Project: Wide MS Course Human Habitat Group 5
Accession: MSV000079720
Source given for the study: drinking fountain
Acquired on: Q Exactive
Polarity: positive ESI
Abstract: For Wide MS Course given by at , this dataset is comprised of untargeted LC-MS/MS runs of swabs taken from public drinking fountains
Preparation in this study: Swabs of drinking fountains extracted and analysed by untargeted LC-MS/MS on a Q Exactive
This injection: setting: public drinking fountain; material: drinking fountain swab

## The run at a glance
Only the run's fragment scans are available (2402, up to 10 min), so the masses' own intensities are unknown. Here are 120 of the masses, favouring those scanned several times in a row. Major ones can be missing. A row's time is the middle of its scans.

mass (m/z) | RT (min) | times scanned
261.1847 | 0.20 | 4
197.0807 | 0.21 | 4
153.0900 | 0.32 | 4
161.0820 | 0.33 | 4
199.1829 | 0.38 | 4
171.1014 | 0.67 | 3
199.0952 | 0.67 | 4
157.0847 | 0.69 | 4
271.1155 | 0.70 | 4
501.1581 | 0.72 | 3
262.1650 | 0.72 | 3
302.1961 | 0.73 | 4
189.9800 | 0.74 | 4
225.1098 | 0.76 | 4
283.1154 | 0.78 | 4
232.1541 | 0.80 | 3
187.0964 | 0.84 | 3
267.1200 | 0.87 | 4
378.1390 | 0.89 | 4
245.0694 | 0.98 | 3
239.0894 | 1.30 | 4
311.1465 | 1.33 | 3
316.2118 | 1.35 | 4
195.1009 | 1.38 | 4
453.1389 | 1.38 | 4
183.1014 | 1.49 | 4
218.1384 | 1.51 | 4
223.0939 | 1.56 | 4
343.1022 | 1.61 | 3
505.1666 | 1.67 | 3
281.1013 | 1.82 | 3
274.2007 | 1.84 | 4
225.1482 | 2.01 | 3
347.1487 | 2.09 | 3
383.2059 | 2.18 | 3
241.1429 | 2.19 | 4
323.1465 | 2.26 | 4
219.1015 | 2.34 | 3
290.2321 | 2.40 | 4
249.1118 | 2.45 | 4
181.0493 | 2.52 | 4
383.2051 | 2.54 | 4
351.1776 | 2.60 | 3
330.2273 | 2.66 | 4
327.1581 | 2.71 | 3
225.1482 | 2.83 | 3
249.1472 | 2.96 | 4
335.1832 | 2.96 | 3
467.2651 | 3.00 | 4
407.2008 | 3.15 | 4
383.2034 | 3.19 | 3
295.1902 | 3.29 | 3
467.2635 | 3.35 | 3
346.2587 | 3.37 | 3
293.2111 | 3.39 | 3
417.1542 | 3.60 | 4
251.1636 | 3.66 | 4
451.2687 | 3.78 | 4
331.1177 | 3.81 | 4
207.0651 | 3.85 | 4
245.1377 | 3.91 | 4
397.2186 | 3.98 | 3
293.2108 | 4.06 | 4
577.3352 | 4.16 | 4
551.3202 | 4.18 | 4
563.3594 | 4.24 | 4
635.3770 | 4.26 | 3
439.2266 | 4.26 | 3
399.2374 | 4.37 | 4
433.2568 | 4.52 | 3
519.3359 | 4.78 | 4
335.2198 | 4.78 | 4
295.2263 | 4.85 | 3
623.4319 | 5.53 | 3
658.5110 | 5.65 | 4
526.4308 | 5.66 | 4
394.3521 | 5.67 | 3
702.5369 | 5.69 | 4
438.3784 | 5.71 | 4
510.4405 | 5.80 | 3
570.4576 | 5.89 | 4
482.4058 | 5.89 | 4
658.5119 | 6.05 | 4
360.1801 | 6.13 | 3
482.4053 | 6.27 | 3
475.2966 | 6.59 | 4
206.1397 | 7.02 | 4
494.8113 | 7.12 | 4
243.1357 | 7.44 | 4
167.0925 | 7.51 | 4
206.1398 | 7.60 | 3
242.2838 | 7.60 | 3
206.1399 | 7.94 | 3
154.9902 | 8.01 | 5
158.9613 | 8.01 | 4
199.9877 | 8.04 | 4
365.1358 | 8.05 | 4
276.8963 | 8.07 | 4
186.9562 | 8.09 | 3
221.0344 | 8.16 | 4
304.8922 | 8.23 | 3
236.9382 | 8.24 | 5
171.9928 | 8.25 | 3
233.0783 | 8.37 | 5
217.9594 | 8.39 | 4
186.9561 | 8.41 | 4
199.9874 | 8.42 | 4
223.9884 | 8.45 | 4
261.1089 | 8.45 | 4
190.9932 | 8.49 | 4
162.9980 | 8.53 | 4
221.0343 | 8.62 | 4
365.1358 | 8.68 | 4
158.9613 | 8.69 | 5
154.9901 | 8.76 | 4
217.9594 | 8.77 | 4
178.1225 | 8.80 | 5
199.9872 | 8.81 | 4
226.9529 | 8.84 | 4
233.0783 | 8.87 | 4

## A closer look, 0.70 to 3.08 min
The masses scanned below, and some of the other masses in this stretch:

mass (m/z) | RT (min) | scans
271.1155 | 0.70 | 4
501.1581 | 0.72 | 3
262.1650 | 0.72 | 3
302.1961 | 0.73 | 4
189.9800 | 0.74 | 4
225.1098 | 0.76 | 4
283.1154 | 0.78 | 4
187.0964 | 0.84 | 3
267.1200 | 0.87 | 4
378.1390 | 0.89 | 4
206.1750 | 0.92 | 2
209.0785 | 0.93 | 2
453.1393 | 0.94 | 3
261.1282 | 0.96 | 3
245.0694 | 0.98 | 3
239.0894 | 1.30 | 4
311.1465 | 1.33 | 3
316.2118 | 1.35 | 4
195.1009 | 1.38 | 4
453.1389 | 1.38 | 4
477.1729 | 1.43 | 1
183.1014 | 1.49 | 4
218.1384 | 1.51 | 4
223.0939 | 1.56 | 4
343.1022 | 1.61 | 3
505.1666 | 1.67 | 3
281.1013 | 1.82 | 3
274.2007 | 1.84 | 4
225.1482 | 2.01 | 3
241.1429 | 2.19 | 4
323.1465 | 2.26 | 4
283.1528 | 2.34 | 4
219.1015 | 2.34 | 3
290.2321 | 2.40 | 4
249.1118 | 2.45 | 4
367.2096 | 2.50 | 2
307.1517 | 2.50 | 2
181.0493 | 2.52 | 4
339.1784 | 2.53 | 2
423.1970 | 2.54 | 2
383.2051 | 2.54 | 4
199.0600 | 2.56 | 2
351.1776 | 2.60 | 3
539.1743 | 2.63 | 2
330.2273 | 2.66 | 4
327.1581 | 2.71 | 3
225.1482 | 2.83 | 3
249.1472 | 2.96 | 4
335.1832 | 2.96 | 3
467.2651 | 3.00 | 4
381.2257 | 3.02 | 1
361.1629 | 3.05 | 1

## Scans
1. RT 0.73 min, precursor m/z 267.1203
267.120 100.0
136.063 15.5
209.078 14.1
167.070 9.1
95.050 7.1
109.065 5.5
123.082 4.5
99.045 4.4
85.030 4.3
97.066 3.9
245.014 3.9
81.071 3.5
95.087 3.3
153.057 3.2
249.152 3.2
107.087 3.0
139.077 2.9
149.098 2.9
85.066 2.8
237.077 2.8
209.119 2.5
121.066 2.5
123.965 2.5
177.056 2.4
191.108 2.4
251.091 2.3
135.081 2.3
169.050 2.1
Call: Tentative composition C12H20NaO5+. A better scan would help confirm this.

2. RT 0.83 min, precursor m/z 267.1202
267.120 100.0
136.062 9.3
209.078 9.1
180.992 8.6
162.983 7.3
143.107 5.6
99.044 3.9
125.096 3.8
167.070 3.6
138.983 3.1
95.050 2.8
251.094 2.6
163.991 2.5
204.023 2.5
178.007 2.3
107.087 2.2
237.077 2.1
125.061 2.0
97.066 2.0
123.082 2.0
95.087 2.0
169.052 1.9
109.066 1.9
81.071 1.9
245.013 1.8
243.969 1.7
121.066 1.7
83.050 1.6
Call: C12H20NaO5+; most likely C12H20O5 as [M+Na]+. No structure assigned.

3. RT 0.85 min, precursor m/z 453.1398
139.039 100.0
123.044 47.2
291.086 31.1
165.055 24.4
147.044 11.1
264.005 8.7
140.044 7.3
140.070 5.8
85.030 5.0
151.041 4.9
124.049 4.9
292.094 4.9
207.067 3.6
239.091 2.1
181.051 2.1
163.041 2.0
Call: Tentatively Catechin 7-O-glucopyranoside, OCC1OC(Oc2cc(O)c3c(c2)OC(c2ccc(O)c(O)c2)C(O)C3)C(O)C(O)C1O or a related isomer (C21H24O11, [M+H]+). Likely class: Flavonoids.
Peak formulas, by exact mass: 291.086 C15H15O6+ (C6H10O5 lost); 165.055 C9H9O3+; 147.044 C9H7O2+; 139.039 C7H7O3+; 123.044 C7H7O2+

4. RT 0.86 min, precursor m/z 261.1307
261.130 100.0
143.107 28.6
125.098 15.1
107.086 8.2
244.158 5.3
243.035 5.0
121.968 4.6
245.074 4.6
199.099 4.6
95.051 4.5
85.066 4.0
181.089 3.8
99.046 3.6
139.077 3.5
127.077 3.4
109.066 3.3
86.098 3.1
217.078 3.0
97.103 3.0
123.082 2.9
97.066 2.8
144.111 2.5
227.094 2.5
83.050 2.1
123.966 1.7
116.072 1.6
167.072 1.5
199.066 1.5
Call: Fragments with one fitting formula: 107.086 C8H11+.

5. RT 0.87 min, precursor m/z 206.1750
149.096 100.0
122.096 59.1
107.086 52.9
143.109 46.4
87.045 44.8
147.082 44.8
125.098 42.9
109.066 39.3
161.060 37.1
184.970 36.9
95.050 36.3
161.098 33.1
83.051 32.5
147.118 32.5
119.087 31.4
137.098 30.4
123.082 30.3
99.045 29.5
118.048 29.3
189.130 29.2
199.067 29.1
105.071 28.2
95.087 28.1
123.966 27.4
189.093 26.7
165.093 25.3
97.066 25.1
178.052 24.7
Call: Tentative composition C10H24NO3+. Some main peaks are unassigned, so the spectrum may be mixed.

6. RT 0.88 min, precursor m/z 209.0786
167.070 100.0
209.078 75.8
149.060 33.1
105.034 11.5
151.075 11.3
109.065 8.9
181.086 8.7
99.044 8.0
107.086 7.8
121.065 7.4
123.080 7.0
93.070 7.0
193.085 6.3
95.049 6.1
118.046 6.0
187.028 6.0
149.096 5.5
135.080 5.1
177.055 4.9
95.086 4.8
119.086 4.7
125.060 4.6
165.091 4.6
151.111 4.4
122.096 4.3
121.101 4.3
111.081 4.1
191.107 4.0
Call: C9H14NaO4+; most likely C9H14O4 as [M+Na]+. No structure assigned. Another ion of the same compound would help confirm this.
Peak formulas, by exact mass: 209.078 precursor; 167.070 C9H11O3+; 151.075 C9H11O2+; 149.060 C9H9O2+; 125.060 C7H9O2+ (C2H5NaO2 lost); 121.065 C8H9O+; 111.081 C7H11O+ (C2H3NaO3 lost); 109.065 C7H9O+ (C2H5NaO3 lost); 107.086 C8H11+ (CH3NaO4 lost); 105.034 C7H5O+; 99.044 C5H7O2+ (C4H7NaO2 lost); 95.086 C7H11+ (C2H3NaO4 lost); 95.049 C6H7O+ (C3H7NaO3 lost); 93.070 C7H9+ (C2H5NaO4 lost)

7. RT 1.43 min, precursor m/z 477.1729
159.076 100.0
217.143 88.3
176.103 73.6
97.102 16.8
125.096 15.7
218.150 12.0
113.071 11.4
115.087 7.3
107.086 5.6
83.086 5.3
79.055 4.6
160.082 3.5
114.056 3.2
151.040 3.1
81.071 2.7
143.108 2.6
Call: Formula candidates: C20H25N6O8+ 0.10. Fragments with one fitting formula: 159.076 C6H11N2O3+, 115.087 C5H11N2O+, 113.071 C5H9N2O+, 107.086 C8H11+, 97.102 C7H13+, 83.086 C6H11+.

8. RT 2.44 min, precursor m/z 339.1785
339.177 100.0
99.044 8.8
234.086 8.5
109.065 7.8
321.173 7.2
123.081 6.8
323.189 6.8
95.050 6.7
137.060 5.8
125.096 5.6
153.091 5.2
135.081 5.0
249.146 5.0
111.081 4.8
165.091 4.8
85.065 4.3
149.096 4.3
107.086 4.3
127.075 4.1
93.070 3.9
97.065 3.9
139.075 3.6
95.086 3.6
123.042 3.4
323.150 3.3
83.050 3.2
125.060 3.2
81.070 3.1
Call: Fragments with one fitting formula: 111.081 C7H11O+, 109.065 C7H9O+, 107.086 C8H11+, 99.044 C5H7O2+, 97.065 C6H9O+, 95.086 C7H11+, 95.050 C6H7O+, 93.070 C7H9+, 85.065 C5H9O+, 83.050 C5H7O+, 81.070 C6H9+.

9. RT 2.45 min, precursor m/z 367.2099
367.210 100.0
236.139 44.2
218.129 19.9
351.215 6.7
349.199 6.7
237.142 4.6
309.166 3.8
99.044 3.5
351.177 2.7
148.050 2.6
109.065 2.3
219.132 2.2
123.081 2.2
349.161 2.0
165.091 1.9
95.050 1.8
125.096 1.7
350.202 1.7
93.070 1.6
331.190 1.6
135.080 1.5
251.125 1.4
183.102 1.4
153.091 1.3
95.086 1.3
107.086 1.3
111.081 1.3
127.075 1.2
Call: Tentatively delta14-9-PhytoF, CCC(O)C=CC(O)C1CC(O)C(CCCCCCCC(=O)O)O1 or a related isomer (C18H32O6, [M+Na]+).
Peak formulas, by exact mass: 367.210 precursor; 351.177 C17H28NaO6+ (CH4 lost); 349.199 C18H30NaO5+ (H2O lost); 165.091 C10H13O2+; 109.065 C7H9O+; 99.044 C5H7O2+
Possible structures for C18H32O6 [M+Na]+ (probability): delta14-9-PhytoF, CCC(O)C=CC(O)C1CC(O)C(CCCCCCCC(=O)O)O1, p=14%; delta10-13-PhytoF, CCC1OC(C(O)C=CC(O)CCCCCCCC(=O)O)CC1O, p=6%; delta14-10-PhytoF, CCC(O)C=CC1OC(C(O)CCCCCCCC(=O)O)CC1O, p=6%; FA 18:2+4O, CCC(O)C1CC(O)C(C=CC(O)CCCCCCCC(=O)O)O1, p=6%; CCC(O)C1CC(O)C(CC=CCC(O)CCCCCC(=O)O)O1, p=5%; something else, p=63%

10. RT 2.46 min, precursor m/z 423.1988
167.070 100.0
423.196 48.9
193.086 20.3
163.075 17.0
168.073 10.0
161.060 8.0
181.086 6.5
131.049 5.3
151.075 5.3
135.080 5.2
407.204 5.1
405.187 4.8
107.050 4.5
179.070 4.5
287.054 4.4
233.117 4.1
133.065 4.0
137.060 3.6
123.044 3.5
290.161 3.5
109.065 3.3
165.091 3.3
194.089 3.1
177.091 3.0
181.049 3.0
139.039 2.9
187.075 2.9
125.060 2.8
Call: [M+H]+ of C22H30O8; best candidate, uncertain: 5,5'-Dimethoxysecoisolariciresinol, COc1cc(CC(CO)C(CO)Cc2cc(OC)c(O)c(OC)c2)cc(OC)c1O. Likely class: Dibenzylbutane lignans.
Peak formulas, by exact mass: 233.117 C14H17O3+ (C8H14O5 lost); 193.086 C11H13O3+; 181.086 C10H13O3+; 179.070 C10H11O3+; 167.070 C9H11O3+; 163.075 C10H11O2+; 161.060 C10H9O2+; 151.075 C9H11O2+; 133.065 C9H9O+; 131.049 C9H7O+; 107.050 C7H7O+
Possible structures for C22H30O8 [M+H]+ (probability): 5,5'-Dimethoxysecoisolariciresinol, COc1cc(CC(CO)C(CO)Cc2cc(OC)c(O)c(OC)c2)cc(OC)c1O, p=54%; COc1cc(CC(O)C(O)CC(O)CCc2cc(OC)c(O)c(OC)c2)ccc1O, p=4%; something else, p=42%

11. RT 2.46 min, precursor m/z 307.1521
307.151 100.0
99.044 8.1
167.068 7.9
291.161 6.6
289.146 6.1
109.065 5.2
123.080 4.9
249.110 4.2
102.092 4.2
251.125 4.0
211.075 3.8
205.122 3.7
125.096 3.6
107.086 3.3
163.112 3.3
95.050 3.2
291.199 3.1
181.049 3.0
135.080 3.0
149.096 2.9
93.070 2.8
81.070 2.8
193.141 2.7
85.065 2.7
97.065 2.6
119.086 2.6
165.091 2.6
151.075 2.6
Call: C15H24NaO5+; most likely C15H24O5 as [M+Na]+. No structure assigned.
Peak formulas, by exact mass: 307.151 precursor; 251.125 C12H20NaO4+ (C3H4O lost); 249.110 C12H18NaO4+ (C3H6O lost); 205.122 C13H17O2+; 181.049 C9H9O4+; 167.068 C7H12NaO3+ (C8H12O2 lost); 165.091 C10H13O2+ (C5H11NaO3 lost); 163.112 C11H15O+ (C4H9NaO4 lost); 151.075 C9H11O2+ (C6H13NaO3 lost); 119.086 C9H11+ (C6H13NaO5 lost); 109.065 C7H9O+ (C8H15NaO4 lost); 107.086 C8H11+; 99.044 C5H7O2+; 97.065 C6H9O+; 95.050 C6H7O+; 93.070 C7H9+; 85.065 C5H9O+; 81.070 C6H9+

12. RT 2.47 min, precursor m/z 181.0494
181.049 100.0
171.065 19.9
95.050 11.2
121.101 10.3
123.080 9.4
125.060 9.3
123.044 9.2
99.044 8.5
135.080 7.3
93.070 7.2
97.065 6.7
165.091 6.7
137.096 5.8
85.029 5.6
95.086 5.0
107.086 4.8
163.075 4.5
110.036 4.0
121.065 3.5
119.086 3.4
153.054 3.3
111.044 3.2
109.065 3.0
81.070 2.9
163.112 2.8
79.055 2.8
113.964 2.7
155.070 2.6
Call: Composition C9H9O4+; not identified further.

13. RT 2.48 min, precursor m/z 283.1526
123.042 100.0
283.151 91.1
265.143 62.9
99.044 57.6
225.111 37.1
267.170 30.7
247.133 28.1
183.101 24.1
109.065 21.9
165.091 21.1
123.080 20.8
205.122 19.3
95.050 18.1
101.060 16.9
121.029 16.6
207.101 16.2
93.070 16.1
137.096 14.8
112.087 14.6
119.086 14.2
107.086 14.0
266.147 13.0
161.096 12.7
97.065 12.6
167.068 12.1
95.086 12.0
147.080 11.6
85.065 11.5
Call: Precursor loses H2O to 265.143, 2 H2O to 247.133, C6H10O4 to 137.096. Fragments with one fitting formula: 119.086 C9H11+, 109.065 C7H9O+, 107.086 C8H11+, 101.060 C5H9O2+, 99.044 C5H7O2+, 97.065 C6H9O+, 95.086 C7H11+, 95.050 C6H7O+, 93.070 C7H9+, 85.065 C5H9O+.

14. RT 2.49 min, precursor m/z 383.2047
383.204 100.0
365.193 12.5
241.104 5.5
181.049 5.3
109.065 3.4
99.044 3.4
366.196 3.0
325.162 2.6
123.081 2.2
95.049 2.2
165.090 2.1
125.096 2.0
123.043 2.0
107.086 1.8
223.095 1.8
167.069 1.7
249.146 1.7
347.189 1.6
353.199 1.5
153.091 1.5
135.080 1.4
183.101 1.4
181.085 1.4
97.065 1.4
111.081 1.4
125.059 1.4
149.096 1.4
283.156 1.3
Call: C18H32NaO7+; most likely C18H32O7 as [M+Na]+. No structure assigned. A better scan would help confirm this.
Peak formulas, by exact mass: 383.204 precursor; 365.193 C18H30NaO6+ (H2O lost); 325.162 C15H26NaO6+ (C3H6O lost); 249.146 C13H22NaO3+ (C5H10O4 lost); 241.104 C10H18NaO5+ (C8H14O2 lost); 223.095 C10H16NaO4+ (C8H16O3 lost); 183.101 C10H15O3+; 181.049 C9H9O4+; 167.069 C7H12NaO3+; 125.059 C7H9O2+; 111.081 C7H11O+; 109.065 C7H9O+; 107.086 C8H11+; 99.044 C5H7O2+; 97.065 C6H9O+; 95.049 C6H7O+

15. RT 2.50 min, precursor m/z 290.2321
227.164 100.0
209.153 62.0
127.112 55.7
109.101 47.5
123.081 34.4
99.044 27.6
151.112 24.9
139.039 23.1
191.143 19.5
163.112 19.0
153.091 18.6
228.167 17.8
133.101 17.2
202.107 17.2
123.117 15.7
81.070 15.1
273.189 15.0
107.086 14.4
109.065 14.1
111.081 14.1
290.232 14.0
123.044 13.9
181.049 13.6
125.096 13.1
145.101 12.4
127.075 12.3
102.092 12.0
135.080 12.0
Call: C15H32NO4+; most likely C15H28O4 as [M+NH4]+. No structure assigned.
Peak formulas, by exact mass: 290.232 precursor; 227.164 C13H23O3+; 209.153 C13H21O2+; 191.143 C13H19O+; 151.112 C10H15O+; 145.101 C11H13+; 127.112 C8H15O+ (C7H17NO3 lost); 127.075 C7H11O2+; 123.117 C9H15+; 123.044 C7H7O2+; 111.081 C7H11O+; 109.101 C8H13+; 109.065 C7H9O+; 107.086 C8H11+; 99.044 C5H7O2+; 81.070 C6H9+

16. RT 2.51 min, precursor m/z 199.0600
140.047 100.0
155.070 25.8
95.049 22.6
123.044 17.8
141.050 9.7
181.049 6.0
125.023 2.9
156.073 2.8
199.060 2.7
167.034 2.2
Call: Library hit: Syringic acid; C9H10O5; [M+H]+; COc1cc(C(=O)O)cc(OC)c1O. Regioisomers cannot be ruled out by MS2. Class: Benzenoids / Benzene and substituted derivatives.
Peak formulas, by exact mass: 199.060 precursor; 181.049 C9H9O4+ (H2O lost); 167.034 C8H7O4+ (CH4O lost); 155.070 C8H11O3+ (CO2 lost); 140.047 C7H8O3+•; 125.023 C6H5O3+ (C3H6O2 lost); 123.044 C7H7O2+ (C2H4O3 lost); 95.049 C6H7O+ (C3H4O4 lost)

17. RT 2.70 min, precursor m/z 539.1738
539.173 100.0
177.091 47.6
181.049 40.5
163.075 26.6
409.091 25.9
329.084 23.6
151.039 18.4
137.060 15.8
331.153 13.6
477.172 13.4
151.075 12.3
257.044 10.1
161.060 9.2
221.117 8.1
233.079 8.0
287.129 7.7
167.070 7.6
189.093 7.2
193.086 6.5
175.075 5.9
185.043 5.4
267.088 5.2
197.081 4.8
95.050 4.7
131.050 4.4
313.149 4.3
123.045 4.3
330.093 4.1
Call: C25H31O13+; most likely C25H30O13 as [M+H]+. No structure assigned. Likely class: Tannins. A better scan would help confirm this.
Peak formulas, by exact mass: 539.173 precursor; 409.091 C22H17O8+; 331.153 C19H23O5+; 287.129 C17H19O4+; 267.088 C13H15O6+; 257.044 C14H9O5+; 221.117 C13H17O3+; 197.081 C10H13O4+; 193.086 C11H13O3+; 181.049 C9H9O4+; 177.091 C11H13O2+; 175.075 C11H11O2+; 167.070 C9H11O3+; 163.075 C10H11O2+; 161.060 C10H9O2+; 151.075 C9H11O2+; 151.039 C8H7O3+; 137.060 C8H9O2+; 95.050 C6H7O+
Possible structures for C25H30O13 [M+H]+ (probability): COc1cc(C(=O)CCO)ccc1OC1OC(COC(=O)c2cc(OC)c(O)c(OC)c2)C(O)C(O)C1O (in silico), p=8%; COc1cc(C(=O)CCOC2OC(COC(=O)c3cc(OC)c(O)c(OC)c3)C(O)C(O)C2O)ccc1O (in silico), p=3%; something else, p=89%

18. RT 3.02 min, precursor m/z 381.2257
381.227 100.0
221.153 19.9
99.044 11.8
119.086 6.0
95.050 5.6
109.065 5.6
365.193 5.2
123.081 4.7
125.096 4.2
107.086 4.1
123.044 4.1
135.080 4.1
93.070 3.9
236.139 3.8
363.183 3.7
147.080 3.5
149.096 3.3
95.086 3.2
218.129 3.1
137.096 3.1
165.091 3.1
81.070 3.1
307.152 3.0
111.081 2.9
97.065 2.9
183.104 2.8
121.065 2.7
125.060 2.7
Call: Tentative composition C21H33O6+.
Peak formulas, by exact mass: 381.227 precursor; 221.153 C14H21O2+ (C7H12O4 lost); 165.091 C10H13O2+; 147.080 C10H11O+; 137.096 C9H13O+; 125.060 C7H9O2+; 123.044 C7H7O2+; 121.065 C8H9O+; 119.086 C9H11+; 111.081 C7H11O+; 109.065 C7H9O+; 107.086 C8H11+; 99.044 C5H7O2+; 97.065 C6H9O+; 95.086 C7H11+; 95.050 C6H7O+; 93.070 C7H9+; 81.070 C6H9+

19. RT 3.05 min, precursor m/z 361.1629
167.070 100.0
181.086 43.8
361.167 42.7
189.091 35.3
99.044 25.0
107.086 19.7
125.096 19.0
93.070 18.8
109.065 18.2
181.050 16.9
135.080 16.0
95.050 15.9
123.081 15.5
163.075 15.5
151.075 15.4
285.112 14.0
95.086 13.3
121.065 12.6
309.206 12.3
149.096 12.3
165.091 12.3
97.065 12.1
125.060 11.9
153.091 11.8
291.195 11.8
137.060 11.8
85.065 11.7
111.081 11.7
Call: Formula candidates: C20H25O6+ 0.35. Fragments with one fitting formula: 125.060 C7H9O2+, 121.065 C8H9O+, 111.081 C7H11O+, 109.065 C7H9O+, 107.086 C8H11+, 99.044 C5H7O2+, 97.065 C6H9O+, 95.086 C7H11+, 95.050 C6H7O+, 93.070 C7H9+, 85.065 C5H9O+.

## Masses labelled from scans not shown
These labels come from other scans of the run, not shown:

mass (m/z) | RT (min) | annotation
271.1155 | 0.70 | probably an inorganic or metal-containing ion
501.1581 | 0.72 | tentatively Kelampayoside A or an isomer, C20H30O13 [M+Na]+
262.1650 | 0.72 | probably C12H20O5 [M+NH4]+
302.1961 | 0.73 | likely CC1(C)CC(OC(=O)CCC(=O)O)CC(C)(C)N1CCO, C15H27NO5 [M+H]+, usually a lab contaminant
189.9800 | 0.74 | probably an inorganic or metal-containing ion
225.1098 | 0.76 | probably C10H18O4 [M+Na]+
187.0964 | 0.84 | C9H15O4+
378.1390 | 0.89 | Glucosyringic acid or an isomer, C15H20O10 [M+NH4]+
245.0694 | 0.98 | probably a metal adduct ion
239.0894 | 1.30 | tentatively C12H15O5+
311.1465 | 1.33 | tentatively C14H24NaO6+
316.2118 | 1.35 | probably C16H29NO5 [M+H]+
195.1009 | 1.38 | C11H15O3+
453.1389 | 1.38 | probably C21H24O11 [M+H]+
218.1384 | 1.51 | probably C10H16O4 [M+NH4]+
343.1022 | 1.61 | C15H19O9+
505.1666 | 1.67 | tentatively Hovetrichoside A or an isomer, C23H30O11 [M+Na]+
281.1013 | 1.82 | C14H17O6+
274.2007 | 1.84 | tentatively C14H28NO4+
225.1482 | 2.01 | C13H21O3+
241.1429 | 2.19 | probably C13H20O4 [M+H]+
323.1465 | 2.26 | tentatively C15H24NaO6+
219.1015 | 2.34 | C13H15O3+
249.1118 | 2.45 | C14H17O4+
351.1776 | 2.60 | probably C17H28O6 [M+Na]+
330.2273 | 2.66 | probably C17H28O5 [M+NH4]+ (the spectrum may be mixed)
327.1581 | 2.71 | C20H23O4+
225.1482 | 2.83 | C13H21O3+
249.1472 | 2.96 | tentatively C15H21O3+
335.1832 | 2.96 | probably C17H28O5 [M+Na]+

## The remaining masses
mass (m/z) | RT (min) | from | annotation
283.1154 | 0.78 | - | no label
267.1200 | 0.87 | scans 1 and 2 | probably C12H20O5 [M+Na]+
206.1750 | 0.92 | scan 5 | tentatively C10H24NO3+ (the spectrum may be mixed)
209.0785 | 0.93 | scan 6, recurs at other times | probably C9H14O4 [M+Na]+ (perhaps background, or a peak's tail)
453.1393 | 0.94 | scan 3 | tentatively Catechin 7-O-glucopyranoside or an isomer, C21H24O11 [M+H]+
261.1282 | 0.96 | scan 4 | no label
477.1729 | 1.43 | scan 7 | no label
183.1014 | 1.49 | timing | probably [M+H-H2O]+ of the molecule that gives 218.1384 (C10H16O4)
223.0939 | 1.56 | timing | probably [M+Na]+ of the molecule that gives 218.1384 (C10H16O4)
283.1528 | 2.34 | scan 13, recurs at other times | no label (perhaps background, or a peak's tail)
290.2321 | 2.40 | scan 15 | probably C15H28O4 [M+NH4]+
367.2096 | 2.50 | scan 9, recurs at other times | tentatively delta14-9-PhytoF or an isomer, C18H32O6 [M+Na]+ (perhaps background, or a peak's tail)
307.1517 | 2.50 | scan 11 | probably C15H24O5 [M+Na]+
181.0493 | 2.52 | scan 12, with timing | probably [M+H-H2O]+ of the molecule that gives 199.0600 (putatively Syringic acid)
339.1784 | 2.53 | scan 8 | no label
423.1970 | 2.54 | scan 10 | tentatively 5,5'-Dimethoxysecoisolariciresinol, C22H30O8 [M+H]+
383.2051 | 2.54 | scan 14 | probably C18H32O7 [M+Na]+
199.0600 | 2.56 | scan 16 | putatively Syringic acid, C9H10O5 [M+H]+
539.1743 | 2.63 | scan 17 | probably C25H30O13 [M+H]+
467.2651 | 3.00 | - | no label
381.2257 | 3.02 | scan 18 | tentatively C21H33O6+
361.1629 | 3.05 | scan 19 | no label

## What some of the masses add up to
- At 1.51 min, 3 masses probably come from one molecule, C10H16O4: 218.1384 [M+NH4]+, 223.0939 [M+Na]+ and 183.1014 [M+H-H2O]+.
- At 2.56 min, 2 masses probably come from one molecule, putatively Syringic acid (C9H10O5): 199.0600 [M+H]+ and 181.0493 [M+H-H2O]+.